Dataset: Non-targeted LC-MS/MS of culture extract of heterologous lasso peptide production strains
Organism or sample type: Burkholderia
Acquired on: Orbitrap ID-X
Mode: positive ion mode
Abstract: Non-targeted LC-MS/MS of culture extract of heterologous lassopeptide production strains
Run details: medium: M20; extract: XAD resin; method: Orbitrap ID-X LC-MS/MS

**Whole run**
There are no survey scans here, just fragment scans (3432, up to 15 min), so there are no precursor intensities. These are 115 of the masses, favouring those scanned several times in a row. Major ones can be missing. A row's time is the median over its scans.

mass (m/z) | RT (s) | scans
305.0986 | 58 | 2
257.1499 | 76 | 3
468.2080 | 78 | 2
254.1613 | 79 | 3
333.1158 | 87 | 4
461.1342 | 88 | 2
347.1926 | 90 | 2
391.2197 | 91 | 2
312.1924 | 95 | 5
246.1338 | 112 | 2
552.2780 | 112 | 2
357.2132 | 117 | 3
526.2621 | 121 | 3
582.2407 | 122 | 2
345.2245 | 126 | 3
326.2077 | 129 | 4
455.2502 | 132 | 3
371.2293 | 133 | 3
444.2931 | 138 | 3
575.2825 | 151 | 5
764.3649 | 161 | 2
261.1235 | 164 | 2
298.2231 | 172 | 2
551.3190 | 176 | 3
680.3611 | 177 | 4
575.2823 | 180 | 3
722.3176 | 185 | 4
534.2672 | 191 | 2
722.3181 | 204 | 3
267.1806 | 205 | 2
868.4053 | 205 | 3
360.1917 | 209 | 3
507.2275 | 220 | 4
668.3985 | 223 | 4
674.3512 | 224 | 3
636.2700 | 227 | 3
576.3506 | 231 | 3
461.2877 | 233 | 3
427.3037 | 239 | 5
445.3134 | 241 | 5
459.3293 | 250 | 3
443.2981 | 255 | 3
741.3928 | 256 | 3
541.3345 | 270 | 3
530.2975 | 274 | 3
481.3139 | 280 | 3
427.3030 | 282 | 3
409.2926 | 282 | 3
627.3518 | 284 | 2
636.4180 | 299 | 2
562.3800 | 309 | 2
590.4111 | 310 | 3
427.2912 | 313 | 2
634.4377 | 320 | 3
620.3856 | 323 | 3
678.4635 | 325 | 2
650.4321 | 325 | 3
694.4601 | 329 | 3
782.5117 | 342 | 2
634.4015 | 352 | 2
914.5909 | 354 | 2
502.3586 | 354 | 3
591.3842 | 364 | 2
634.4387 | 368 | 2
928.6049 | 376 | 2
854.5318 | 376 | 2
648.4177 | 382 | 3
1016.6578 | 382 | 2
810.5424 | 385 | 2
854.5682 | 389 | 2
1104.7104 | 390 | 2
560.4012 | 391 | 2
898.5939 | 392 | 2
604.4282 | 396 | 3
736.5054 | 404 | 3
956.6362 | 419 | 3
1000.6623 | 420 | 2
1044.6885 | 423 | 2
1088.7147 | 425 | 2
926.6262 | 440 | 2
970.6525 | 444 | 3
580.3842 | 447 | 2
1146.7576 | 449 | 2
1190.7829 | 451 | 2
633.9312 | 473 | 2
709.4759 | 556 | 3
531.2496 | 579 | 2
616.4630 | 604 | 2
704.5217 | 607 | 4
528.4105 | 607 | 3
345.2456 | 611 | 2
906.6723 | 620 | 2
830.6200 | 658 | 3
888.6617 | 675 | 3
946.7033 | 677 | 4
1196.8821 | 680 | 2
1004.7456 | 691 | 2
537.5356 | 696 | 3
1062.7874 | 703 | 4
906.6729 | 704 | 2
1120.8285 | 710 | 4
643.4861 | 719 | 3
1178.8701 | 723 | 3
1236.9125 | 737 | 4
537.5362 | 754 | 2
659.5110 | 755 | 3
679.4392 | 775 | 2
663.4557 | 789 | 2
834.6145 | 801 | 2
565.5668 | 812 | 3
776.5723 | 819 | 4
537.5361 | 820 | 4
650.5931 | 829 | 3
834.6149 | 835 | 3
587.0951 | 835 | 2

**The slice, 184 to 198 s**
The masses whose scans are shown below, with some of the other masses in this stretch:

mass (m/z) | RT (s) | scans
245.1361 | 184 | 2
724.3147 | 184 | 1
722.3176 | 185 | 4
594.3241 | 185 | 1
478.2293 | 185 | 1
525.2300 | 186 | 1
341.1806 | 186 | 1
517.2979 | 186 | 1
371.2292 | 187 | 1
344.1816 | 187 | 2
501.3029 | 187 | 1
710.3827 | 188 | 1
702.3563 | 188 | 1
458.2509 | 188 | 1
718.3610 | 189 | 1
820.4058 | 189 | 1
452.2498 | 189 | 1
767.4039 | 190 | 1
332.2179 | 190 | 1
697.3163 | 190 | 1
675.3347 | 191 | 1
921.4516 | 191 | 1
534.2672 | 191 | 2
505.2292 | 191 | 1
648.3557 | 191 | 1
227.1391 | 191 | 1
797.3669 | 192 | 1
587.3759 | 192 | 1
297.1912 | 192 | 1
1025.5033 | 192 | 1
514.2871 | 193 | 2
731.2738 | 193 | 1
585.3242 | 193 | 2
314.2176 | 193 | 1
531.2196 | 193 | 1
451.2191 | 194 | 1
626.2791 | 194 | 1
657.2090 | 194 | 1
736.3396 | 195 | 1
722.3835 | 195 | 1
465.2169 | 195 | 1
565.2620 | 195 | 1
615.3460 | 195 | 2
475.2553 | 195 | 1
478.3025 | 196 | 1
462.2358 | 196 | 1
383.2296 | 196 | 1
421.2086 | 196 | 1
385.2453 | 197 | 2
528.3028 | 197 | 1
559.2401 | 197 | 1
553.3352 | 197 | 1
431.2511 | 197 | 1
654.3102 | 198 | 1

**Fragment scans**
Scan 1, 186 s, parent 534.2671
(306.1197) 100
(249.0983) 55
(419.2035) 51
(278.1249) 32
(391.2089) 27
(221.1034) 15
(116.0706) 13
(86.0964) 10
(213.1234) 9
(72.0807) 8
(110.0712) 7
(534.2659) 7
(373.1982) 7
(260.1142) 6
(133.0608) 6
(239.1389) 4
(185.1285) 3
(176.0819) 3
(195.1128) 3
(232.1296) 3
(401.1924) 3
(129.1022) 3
C24H36N7O7+; most likely C24H35N7O7 as [M+H]+. No structure assigned. Estimated probability 0.96. Class: Polypeptides.
Structure candidates for C24H35N7O7 [M+H]+, most likely first: CCC(C)C(NC(=O)CNC(=O)C(Cc1cnc[nH]1)NC(=O)C1CCC(=O)N1)C(=O)N1CCCC1C(=O)O (in silico) (0.07) | CC(C)CC(NC(=O)CNC(=O)C(Cc1cnc[nH]1)NC(=O)C1CCC(=O)N1)C(=O)N1CCCC1C(=O)O (in silico) (0.03) | other (0.90)
Peak formulas, by exact mass: m/z 534.2659 C24H36N7O7+ (precursor) | m/z 419.2035 C19H27N6O5+ | m/z 391.2089 C18H27N6O4+ | m/z 306.1197 C13H16N5O4+ | m/z 278.1249 C12H16N5O3+ | m/z 260.1142 C12H14N5O2+ | m/z 249.0983 C11H13N4O3+ | m/z 221.1034 C10H13N4O2+ | m/z 213.1234 C10H17N2O3+ | m/z 133.0608 C4H9N2O3+ | m/z 116.0706 C5H10NO2+ | m/z 110.0712 C5H8N3+ | m/z 86.0964 C5H12N+ | m/z 72.0807 C4H10N+

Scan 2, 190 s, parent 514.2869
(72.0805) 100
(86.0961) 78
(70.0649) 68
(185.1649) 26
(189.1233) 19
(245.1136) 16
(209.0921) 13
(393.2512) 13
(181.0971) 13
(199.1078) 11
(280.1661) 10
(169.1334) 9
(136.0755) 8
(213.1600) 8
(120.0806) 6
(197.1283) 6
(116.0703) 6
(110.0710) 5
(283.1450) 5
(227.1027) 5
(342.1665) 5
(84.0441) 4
C23H40N5O8+; most likely C23H39N5O8 as [M+H]+. No structure assigned. A better scan would help confirm this. Estimated probability 0.90.
Structure candidates for C23H39N5O8 [M+H]+, most likely first: CC(C)CC(NC(=O)C(CCC(=O)O)NC(=O)CNC(=O)C1CCCN1C(=O)C(N)C(C)C)C(=O)O (in silico) (0.07) | CCC(C)C(NC(=O)C(CCC(=O)O)NC(=O)CNC(=O)C1CCCN1C(=O)C(N)C(C)C)C(=O)O (in silico) (0.03) | other (0.90)
Peak formulas, by exact mass: m/z 342.1665 C15H24N3O6+ | m/z 280.1661 C14H22N3O3+ | m/z 245.1136 C10H17N2O5+ | m/z 227.1027 C10H15N2O4+ | m/z 213.1600 C11H21N2O2+ | m/z 209.0921 C10H13N2O3+ | m/z 199.1078 C9H15N2O3+ | m/z 197.1283 C10H17N2O2+ | m/z 189.1233 C8H17N2O3+ | m/z 185.1649 C10H21N2O+ | m/z 181.0971 C9H13N2O2+ | m/z 169.1334 C9H17N2O+ | m/z 136.0755 C8H10NO+ | m/z 120.0806 C8H10N+ | m/z 116.0703 C5H10NO2+ | m/z 110.0710 C5H8N3+ | m/z 86.0961 C5H12N+ | m/z 84.0441 C4H6NO+ | m/z 72.0805 C4H10N+ | m/z 70.0649 C4H8N+

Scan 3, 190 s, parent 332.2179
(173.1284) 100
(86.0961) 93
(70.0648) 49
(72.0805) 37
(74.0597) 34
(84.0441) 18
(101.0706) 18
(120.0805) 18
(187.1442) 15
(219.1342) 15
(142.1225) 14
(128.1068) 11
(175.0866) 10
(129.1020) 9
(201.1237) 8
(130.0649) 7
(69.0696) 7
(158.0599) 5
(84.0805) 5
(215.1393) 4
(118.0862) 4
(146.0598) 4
C15H30N3O5+; most likely C15H29N3O5 as [M+H]+. No structure assigned. Estimated probability 0.95.
Peak formulas, by exact mass: m/z 219.1342 C9H19N2O4+ | m/z 215.1393 C10H19N2O3+ | m/z 201.1237 C9H17N2O3+ | m/z 187.1442 C9H19N2O2+ | m/z 175.0866 C10H11N2O+ | m/z 173.1284 C8H17N2O2+ | m/z 158.0599 C10H8NO+ | m/z 142.1225 C8H16NO+ | m/z 130.0649 C9H8N+ | m/z 129.1020 C6H13N2O+ | m/z 128.1068 C7H14NO+ | m/z 120.0805 C8H10N+ | m/z 118.0862 C5H12NO2+ | m/z 101.0706 C4H9N2O+ | m/z 86.0961 C5H12N+ | m/z 84.0805 C5H10N+ | m/z 84.0441 C4H6NO+ | m/z 74.0597 C3H8NO+ | m/z 72.0805 C4H10N+ | m/z 70.0648 C4H8N+ | m/z 69.0696 C5H9+

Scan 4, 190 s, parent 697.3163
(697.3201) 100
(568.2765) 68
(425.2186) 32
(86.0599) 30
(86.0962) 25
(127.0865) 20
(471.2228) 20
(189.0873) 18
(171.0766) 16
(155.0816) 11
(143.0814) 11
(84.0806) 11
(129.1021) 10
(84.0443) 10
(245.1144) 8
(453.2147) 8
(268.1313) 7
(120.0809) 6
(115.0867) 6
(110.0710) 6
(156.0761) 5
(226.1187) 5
C32H46N6NaO10+; most likely C32H46N6O10 as [M+Na]+. No structure assigned. This ion alone may not settle the call. Estimated probability 0.90.
Peak formulas, by exact mass: m/z 697.3201 C32H46N6NaO10+ (precursor) | m/z 268.1313 C15H19NNaO2+ | m/z 226.1187 C10H16N3O3+ | m/z 171.0766 C7H11N2O3+ | m/z 156.0761 C6H10N3O2+ | m/z 155.0816 C7H11N2O2+ | m/z 143.0814 C6H11N2O2+ | m/z 129.1021 C6H13N2O+ | m/z 127.0865 C6H11N2O+ | m/z 120.0809 C8H10N+ | m/z 115.0867 C5H11N2O+ | m/z 110.0710 C5H8N3+ | m/z 86.0962 C5H12N+ | m/z 86.0599 C4H8NO+ | m/z 84.0806 C5H10N+ | m/z 84.0443 C4H6NO+

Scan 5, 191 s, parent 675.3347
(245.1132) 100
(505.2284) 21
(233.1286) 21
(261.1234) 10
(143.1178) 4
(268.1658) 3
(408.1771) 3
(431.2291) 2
Appears at about the same time as scan 4, and the two masses fit one molecule, C32H46N6O10, as [M+Na]+ there and [M+H]+ here. That would make the ion C32H47N6O10+.
Peak formulas, by exact mass: m/z 505.2284 C24H33N4O8+ | m/z 261.1234 C14H17N2O3+ | m/z 245.1132 C10H17N2O5+ | m/z 233.1286 C13H17N2O2+

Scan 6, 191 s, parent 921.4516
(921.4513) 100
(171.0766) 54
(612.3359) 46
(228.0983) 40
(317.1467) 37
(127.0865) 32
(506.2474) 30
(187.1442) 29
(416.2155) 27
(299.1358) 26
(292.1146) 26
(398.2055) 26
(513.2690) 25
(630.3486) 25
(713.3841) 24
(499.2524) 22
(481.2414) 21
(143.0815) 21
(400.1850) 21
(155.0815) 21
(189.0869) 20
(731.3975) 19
Low-mass fragments fit 171.0766 C7H11N2O3+, 155.0815 C7H11N2O2+, 143.0815 C6H11N2O2+, 127.0865 C6H11N2O+. No formula scored well. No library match.

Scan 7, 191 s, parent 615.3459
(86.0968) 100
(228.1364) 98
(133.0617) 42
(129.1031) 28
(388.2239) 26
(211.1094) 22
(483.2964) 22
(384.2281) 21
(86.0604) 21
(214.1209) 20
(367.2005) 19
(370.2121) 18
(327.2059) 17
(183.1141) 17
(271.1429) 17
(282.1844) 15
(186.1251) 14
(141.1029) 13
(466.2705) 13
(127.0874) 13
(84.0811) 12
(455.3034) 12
Low-mass fragments fit 141.1029 C7H13N2O+, 86.0968 C5H12N+, 86.0604 C4H8NO+, 84.0811 C5H10N+. No formula scored well. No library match.

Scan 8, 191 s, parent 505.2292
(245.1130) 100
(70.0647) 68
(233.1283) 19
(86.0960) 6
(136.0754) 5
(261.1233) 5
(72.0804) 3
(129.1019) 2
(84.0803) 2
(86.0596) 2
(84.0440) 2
Composition C24H33N4O8+; not identified further. Estimated probability 1.00. Class: Polypeptides.
Peak formulas, by exact mass: m/z 261.1233 C14H17N2O3+ | m/z 245.1130 C10H17N2O5+ | m/z 233.1283 C13H17N2O2+ | m/z 136.0754 C8H10NO+ | m/z 86.0960 C5H12N+ | m/z 70.0647 C4H8N+

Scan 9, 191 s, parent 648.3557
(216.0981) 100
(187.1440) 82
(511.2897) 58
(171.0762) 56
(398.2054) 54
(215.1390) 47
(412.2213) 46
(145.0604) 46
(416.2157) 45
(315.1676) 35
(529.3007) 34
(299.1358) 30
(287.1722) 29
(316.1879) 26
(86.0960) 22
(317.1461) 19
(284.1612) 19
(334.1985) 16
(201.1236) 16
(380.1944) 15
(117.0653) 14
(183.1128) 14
C27H50N7O11+; most likely C27H49N7O11 as [M+H]+. No structure assigned. Estimated probability 0.99. Class: Carboxylic acids and derivatives.
Peak formulas, by exact mass: m/z 412.2213 C20H32N2O7+• | m/z 398.2054 C19H30N2O7+• | m/z 317.1461 C12H21N4O6+ | m/z 299.1358 C12H19N4O5+ | m/z 287.1722 C12H23N4O4+ | m/z 216.0981 C8H14N3O4+ | m/z 215.1390 C10H19N2O3+ | m/z 201.1236 C9H17N2O3+ | m/z 187.1440 C9H19N2O2+ | m/z 183.1128 C9H15N2O2+ | m/z 171.0762 C7H11N2O3+ | m/z 145.0604 C5H9N2O3+ | m/z 117.0653 C4H9N2O2+ | m/z 86.0960 C5H12N+

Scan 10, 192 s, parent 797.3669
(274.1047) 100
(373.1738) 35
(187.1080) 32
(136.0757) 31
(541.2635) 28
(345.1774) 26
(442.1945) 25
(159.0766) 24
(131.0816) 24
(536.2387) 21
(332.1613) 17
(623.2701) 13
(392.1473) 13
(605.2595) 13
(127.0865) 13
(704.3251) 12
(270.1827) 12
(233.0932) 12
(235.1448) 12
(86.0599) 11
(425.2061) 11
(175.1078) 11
Low-mass fragments fit 159.0766 C6H11N2O3+, 136.0757 C8H10NO+, 131.0816 C5H11N2O2+, 127.0865 C6H11N2O+, 86.0599 C4H8NO+. No formula scored well. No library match.

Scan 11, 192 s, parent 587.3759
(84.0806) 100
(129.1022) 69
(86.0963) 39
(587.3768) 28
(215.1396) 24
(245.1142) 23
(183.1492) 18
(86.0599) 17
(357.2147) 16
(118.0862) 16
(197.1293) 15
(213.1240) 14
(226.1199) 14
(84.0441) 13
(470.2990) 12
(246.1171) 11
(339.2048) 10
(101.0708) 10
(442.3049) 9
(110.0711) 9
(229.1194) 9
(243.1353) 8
Low-mass fragments fit 129.1022 C6H13N2O+, 118.0862 C5H12NO2+, 110.0711 C5H8N3+, 101.0708 C4H9N2O+, 86.0963 C5H12N+, 86.0599 C4H8NO+, 84.0806 C5H10N+, 84.0441 C4H6NO+. No formula scored well. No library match.

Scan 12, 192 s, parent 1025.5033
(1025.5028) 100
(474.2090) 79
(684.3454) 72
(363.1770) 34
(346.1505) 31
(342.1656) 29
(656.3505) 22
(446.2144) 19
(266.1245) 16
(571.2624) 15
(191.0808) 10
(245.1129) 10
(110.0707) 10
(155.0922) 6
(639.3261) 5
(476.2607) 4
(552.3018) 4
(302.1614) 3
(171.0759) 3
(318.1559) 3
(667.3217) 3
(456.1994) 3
Low-mass fragments fit 155.0922 C6H11N4O+, 110.0707 C5H8N3+. No formula scored well. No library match.

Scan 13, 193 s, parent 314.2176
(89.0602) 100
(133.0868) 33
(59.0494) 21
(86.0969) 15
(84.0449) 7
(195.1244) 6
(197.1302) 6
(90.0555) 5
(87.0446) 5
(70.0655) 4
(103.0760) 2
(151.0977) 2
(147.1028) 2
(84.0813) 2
C13H32NO7+; most likely C13H28O7 as [M+NH4]+. No structure assigned. Estimated probability 0.96. Class: Organooxygen compounds.
Peak formulas, by exact mass: m/z 89.0602 C4H9O2+ | m/z 87.0446 C4H7O2+ | m/z 59.0494 C3H7O+

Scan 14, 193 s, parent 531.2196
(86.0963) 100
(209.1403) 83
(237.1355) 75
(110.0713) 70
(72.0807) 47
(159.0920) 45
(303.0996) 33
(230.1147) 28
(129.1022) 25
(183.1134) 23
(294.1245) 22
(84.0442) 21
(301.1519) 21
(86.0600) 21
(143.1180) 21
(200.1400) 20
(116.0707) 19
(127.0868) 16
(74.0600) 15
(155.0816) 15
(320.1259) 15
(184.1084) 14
Best ion formula, uncertain: C24H31N6O8+. This ion alone may not settle the call. Estimated probability 0.54.
Peak formulas, by exact mass: m/z 303.0996 C18H13N3O2+• | m/z 294.1245 C17H16N3O2+ | m/z 209.1403 C10H17N4O+ | m/z 200.1400 C9H18N3O2+ | m/z 184.1084 C8H14N3O2+ | m/z 183.1134 C9H15N2O2+ | m/z 159.0920 C10H11N2+ | m/z 155.0816 C7H11N2O2+ | m/z 143.1180 C7H15N2O+ | m/z 129.1022 C6H13N2O+ | m/z 127.0868 C6H11N2O+ | m/z 116.0707 C5H10NO2+ | m/z 110.0713 C5H8N3+ | m/z 86.0963 C5H12N+ | m/z 86.0600 C4H8NO+ | m/z 84.0442 C4H6NO+ | m/z 74.0600 C3H8NO+ | m/z 72.0807 C4H10N+

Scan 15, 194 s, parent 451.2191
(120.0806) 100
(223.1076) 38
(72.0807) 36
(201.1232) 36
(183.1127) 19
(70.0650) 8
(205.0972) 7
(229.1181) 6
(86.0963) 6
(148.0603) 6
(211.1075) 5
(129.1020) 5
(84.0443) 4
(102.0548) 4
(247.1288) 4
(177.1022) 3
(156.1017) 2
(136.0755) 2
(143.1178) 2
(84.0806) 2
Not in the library, but it fragments like Glu-Val-Phe (CC(C)C(NC(=O)C(N)CCC(=O)O)C(=O)NC(Cc1ccccc1)C(=O)O) offset by +57.0215 = +C2H3NO. Ion C21H31N4O7+, neutral C21H30N4O7. Treat the relationship as a lead only.
Peak formulas, by exact mass: m/z 229.1181 C10H17N2O4+ | m/z 223.1076 C11H15N2O3+ | m/z 211.1075 C10H15N2O3+ | m/z 201.1232 C9H17N2O3+ | m/z 183.1127 C9H15N2O2+ | m/z 177.1022 C10H13N2O+ | m/z 156.1017 C8H14NO2+ | m/z 143.1178 C7H15N2O+ | m/z 136.0755 C8H10NO+ | m/z 129.1020 C6H13N2O+ | m/z 120.0806 C8H10N+ | m/z 102.0548 C4H8NO2+ | m/z 86.0963 C5H12N+ | m/z 84.0806 C5H10N+ | m/z 84.0443 C4H6NO+ | m/z 72.0807 C4H10N+ | m/z 70.0650 C4H8N+

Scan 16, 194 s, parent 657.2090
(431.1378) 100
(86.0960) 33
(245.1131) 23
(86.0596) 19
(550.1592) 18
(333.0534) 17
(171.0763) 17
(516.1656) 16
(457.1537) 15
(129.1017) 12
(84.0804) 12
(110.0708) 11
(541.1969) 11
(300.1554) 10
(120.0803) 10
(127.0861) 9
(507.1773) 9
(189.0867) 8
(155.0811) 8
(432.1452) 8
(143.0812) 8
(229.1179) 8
Low-mass fragments fit 171.0763 C7H11N2O3+, 143.0812 C6H11N2O2+, 120.0803 C8H10N+, 110.0708 C5H8N3+, 86.0960 C5H12N+, 86.0596 C4H8NO+, 84.0804 C5H10N+. Tentative formulas, best first: C35H33N2O11+ 0.19. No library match.

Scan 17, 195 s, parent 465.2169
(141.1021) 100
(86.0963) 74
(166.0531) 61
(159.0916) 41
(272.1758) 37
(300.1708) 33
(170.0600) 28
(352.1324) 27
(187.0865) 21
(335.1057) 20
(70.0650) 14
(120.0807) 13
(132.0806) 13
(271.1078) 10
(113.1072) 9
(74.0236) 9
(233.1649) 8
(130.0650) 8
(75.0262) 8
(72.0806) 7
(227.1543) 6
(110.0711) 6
C22H33N4O5S+; most likely C22H32N4O5S as [M+H]+. No structure assigned. Estimated probability 0.99. Class: Polypeptides.
Structure candidates for C22H32N4O5S [M+H]+, most likely first: CCC(C)C(N)C(=O)NC(Cc1c[nH]c2ccccc12)C(=O)NC(CCS(C)=O)C(=O)O (in silico) (0.18) | other (0.82)
Peak formulas, by exact mass: m/z 352.1324 C16H22N3O4S+ | m/z 335.1057 C16H19N2O4S+ | m/z 300.1708 C17H22N3O2+ | m/z 272.1758 C16H22N3O+ | m/z 233.1649 C14H21N2O+ | m/z 227.1543 C15H19N2+ | m/z 187.0865 C11H11N2O+ | m/z 166.0531 C5H12NO3S+ | m/z 159.0916 C10H11N2+ | m/z 141.1021 C7H13N2O+ | m/z 132.0806 C9H10N+ | m/z 130.0650 C9H8N+ | m/z 120.0807 C8H10N+ | m/z 113.1072 C6H13N2+ | m/z 110.0711 C5H8N3+ | m/z 86.0963 C5H12N+ | m/z 75.0262 C3H7S+ | m/z 74.0236 C2H4NO2+ | m/z 72.0806 C4H10N+ | m/z 70.0650 C4H8N+

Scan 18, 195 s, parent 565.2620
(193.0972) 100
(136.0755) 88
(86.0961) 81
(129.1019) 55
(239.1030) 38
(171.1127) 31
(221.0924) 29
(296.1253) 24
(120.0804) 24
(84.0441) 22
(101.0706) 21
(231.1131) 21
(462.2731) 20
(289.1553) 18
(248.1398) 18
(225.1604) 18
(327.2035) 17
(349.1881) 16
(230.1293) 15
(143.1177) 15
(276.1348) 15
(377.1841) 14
Best ion formula, uncertain: C25H37N6O9+. This ion alone may not settle the call. Estimated probability 0.68.
Peak formulas, by exact mass: m/z 462.2731 C23H36N5O5+ | m/z 377.1841 C23H25N2O3+ | m/z 327.2035 C15H27N4O4+ | m/z 289.1553 C16H21N2O3+ | m/z 276.1348 C14H18N3O3+ | m/z 248.1398 C13H18N3O2+ | m/z 231.1131 C13H15N2O2+ | m/z 230.1293 C13H16N3O+ | m/z 225.1604 C12H21N2O2+ | m/z 221.0924 C11H13N2O3+ | m/z 193.0972 C10H13N2O2+ | m/z 171.1127 C8H15N2O2+ | m/z 143.1177 C7H15N2O+ | m/z 136.0755 C8H10NO+ | m/z 129.1019 C6H13N2O+ | m/z 120.0804 C8H10N+ | m/z 101.0706 C4H9N2O+ | m/z 86.0961 C5H12N+ | m/z 84.0441 C4H6NO+

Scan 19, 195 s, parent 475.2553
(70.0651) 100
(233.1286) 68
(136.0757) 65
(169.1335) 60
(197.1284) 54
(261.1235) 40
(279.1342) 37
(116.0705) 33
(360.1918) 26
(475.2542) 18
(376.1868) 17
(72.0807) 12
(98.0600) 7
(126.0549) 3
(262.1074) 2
C24H35N4O6+; most likely C24H34N4O6 as [M+H]+. No structure assigned. Estimated probability 0.95. Class: Polypeptides.
Structure candidates for C24H34N4O6 [M+H]+, most likely first: CC(C)C(N)C(=O)N1CCCC1C(=O)NC(Cc1ccc(O)cc1)C(=O)N1CCCC1C(=O)O (in silico) (0.19) | other (0.81)
Peak formulas, by exact mass: m/z 475.2542 C24H35N4O6+ (precursor) | m/z 376.1868 C19H26N3O5+ | m/z 360.1918 C19H26N3O4+ | m/z 279.1342 C14H19N2O4+ | m/z 261.1235 C14H17N2O3+ | m/z 233.1286 C13H17N2O2+ | m/z 197.1284 C10H17N2O2+ | m/z 169.1335 C9H17N2O+ | m/z 136.0757 C8H10NO+ | m/z 116.0705 C5H10NO2+ | m/z 98.0600 C5H8NO+ | m/z 72.0807 C4H10N+ | m/z 70.0651 C4H8N+

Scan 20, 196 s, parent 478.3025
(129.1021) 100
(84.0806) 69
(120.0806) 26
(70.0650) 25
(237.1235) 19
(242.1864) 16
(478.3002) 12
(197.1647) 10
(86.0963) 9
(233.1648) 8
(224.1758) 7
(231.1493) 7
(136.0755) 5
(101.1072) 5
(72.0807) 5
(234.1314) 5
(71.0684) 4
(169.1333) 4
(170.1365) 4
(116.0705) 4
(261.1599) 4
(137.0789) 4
C24H40N5O5+; most likely C24H39N5O5 as [M+H]+. No structure assigned. Estimated probability 0.98. Class: Polypeptides.
Peak formulas, by exact mass: m/z 478.3002 C24H40N5O5+ (precursor) | m/z 261.1599 C15H21N2O2+ | m/z 242.1864 C12H24N3O2+ | m/z 237.1235 C12H17N2O3+ | m/z 233.1648 C14H21N2O+ | m/z 231.1493 C14H19N2O+ | m/z 224.1758 C12H22N3O+ | m/z 197.1647 C11H21N2O+ | m/z 169.1333 C9H17N2O+ | m/z 136.0755 C8H10NO+ | m/z 129.1021 C6H13N2O+ | m/z 120.0806 C8H10N+ | m/z 116.0705 C5H10NO2+ | m/z 101.1072 C5H13N2+ | m/z 86.0963 C5H12N+ | m/z 84.0806 C5H10N+ | m/z 72.0807 C4H10N+ | m/z 70.0650 C4H8N+

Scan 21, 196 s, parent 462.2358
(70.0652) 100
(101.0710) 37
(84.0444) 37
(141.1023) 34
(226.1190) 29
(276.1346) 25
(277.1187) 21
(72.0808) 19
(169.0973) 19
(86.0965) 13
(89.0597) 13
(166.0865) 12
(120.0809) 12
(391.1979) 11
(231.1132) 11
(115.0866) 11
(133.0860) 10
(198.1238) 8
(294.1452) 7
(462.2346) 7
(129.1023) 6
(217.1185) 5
C22H32N5O6+; most likely C22H31N5O6 as [M+H]+. No structure assigned. Estimated probability 0.81.
Peak formulas, by exact mass: m/z 462.2346 C22H32N5O6+ (precursor) | m/z 391.1979 C19H27N4O5+ | m/z 294.1452 C14H20N3O4+ | m/z 277.1187 C14H17N2O4+ | m/z 276.1346 C14H18N3O3+ | m/z 231.1132 C13H15N2O2+ | m/z 226.1190 C10H16N3O3+ | m/z 217.1185 C9H17N2O4+ | m/z 198.1238 C9H16N3O2+ | m/z 169.0973 C8H13N2O2+ | m/z 166.0865 C9H12NO2+ | m/z 141.1023 C7H13N2O+ | m/z 129.1023 C6H13N2O+ | m/z 120.0809 C8H10N+ | m/z 115.0866 C5H11N2O+ | m/z 101.0710 C4H9N2O+ | m/z 86.0965 C5H12N+ | m/z 84.0444 C4H6NO+ | m/z 72.0808 C4H10N+ | m/z 70.0652 C4H8N+

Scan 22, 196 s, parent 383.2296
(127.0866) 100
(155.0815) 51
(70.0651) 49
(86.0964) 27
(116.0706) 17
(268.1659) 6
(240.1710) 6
C18H31N4O5+; most likely C18H30N4O5 as [M+H]+. No structure assigned. Estimated probability 0.98. Class: Polypeptides.
Structure candidates for C18H30N4O5 [M+H]+, most likely first: CCC(C)C(NC(=O)C1CCCN1C(=O)CN)C(=O)N1CCCC1C(=O)O (0.21) | CC(C)CC(NC(=O)C1CCCN1C(=O)CN)C(=O)N1CCCC1C(=O)O (in silico) (0.08) | other (0.71)
Peak formulas, by exact mass: m/z 268.1659 C13H22N3O3+ | m/z 240.1710 C12H22N3O2+ | m/z 155.0815 C7H11N2O2+ | m/z 127.0866 C6H11N2O+ | m/z 116.0706 C5H10NO2+ | m/z 86.0964 C5H12N+ | m/z 70.0651 C4H8N+

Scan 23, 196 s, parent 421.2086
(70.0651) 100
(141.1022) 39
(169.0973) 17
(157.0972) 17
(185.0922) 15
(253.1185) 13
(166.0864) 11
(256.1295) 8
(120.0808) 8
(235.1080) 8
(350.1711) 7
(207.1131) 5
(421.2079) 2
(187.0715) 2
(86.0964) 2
C20H29N4O6+; most likely C20H28N4O6 as [M+H]+. No structure assigned. Estimated probability 1.00. Class: Polypeptides.
Structure candidates for C20H28N4O6 [M+H]+, most likely first: CC(N)C(=O)N1CCCC1C(=O)NC(CO)C(=O)NC(Cc1ccccc1)C(=O)O (in silico) (0.22) | other (0.78)
Peak formulas, by exact mass: m/z 421.2079 C20H29N4O6+ (precursor) | m/z 350.1711 C17H24N3O5+ | m/z 256.1295 C11H18N3O4+ | m/z 253.1185 C12H17N2O4+ | m/z 235.1080 C12H15N2O3+ | m/z 207.1131 C11H15N2O2+ | m/z 185.0922 C8H13N2O3+ | m/z 169.0973 C8H13N2O2+ | m/z 166.0864 C9H12NO2+ | m/z 157.0972 C7H13N2O2+ | m/z 141.1022 C7H13N2O+ | m/z 120.0808 C8H10N+ | m/z 70.0651 C4H8N+

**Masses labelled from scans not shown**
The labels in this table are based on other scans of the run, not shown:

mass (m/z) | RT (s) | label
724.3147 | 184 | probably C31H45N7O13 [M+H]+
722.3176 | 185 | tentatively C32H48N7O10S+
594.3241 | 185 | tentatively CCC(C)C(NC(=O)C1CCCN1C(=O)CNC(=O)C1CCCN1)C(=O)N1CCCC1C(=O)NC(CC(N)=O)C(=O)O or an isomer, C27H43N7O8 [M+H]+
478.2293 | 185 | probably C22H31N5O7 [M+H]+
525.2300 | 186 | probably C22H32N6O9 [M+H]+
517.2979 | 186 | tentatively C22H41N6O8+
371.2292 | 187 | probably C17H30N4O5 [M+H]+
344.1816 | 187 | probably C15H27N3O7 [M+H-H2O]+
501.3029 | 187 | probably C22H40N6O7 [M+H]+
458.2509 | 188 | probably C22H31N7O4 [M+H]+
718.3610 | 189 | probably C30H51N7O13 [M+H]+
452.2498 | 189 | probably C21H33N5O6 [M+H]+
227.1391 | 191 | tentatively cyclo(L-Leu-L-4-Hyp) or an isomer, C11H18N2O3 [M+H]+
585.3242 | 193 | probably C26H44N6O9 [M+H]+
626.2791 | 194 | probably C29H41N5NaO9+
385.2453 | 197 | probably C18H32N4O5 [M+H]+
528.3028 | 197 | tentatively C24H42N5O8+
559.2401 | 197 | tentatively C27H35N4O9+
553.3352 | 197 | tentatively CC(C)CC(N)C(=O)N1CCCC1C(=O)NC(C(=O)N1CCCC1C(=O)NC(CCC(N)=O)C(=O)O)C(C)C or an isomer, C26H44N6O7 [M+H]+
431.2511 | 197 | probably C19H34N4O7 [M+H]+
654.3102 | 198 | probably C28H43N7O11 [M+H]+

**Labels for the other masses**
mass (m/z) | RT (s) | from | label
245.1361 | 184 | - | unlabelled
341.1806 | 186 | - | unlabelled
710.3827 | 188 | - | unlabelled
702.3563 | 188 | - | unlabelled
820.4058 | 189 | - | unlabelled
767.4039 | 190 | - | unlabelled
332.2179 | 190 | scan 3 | probably C15H29N3O5 [M+H]+
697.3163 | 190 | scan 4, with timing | probably [M+Na]+ of the molecule that gives 675.3347 (C32H46N6O10)
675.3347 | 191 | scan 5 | probably C32H46N6O10 [M+H]+
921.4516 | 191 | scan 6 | unlabelled
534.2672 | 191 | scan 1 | probably C24H35N7O7 [M+H]+
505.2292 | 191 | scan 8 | C24H33N4O8+
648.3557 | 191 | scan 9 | probably C27H49N7O11 [M+H]+
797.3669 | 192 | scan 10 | unlabelled
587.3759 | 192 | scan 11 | unlabelled
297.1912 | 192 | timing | probably [M+H]+ of the molecule that gives 314.2176 (C13H28O7)
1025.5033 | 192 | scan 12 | unlabelled
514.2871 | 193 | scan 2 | probably C23H39N5O8 [M+H]+
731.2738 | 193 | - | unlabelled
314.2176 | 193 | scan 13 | probably C13H28O7 [M+NH4]+
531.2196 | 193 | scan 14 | tentatively C24H31N6O8+
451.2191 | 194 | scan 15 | C21H31N4O7+
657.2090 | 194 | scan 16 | unlabelled
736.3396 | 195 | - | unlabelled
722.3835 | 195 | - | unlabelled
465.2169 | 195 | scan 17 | probably C22H32N4O5S [M+H]+
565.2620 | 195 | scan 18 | tentatively C25H37N6O9+
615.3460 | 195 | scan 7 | unlabelled
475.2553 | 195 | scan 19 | probably C24H34N4O6 [M+H]+
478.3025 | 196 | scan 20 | probably C24H39N5O5 [M+H]+
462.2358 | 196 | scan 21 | probably C22H31N5O6 [M+H]+
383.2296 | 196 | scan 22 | probably C18H30N4O5 [M+H]+
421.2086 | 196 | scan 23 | probably C20H28N4O6 [M+H]+

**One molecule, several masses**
- At 191 s, 2 masses probably come from one molecule, C32H46N6O10: 675.3347 [M+H]+ and 697.3163 [M+Na]+.
- At 193 s, 2 masses probably come from one molecule, C13H28O7: 314.2176 [M+NH4]+ and 297.1912 [M+H]+.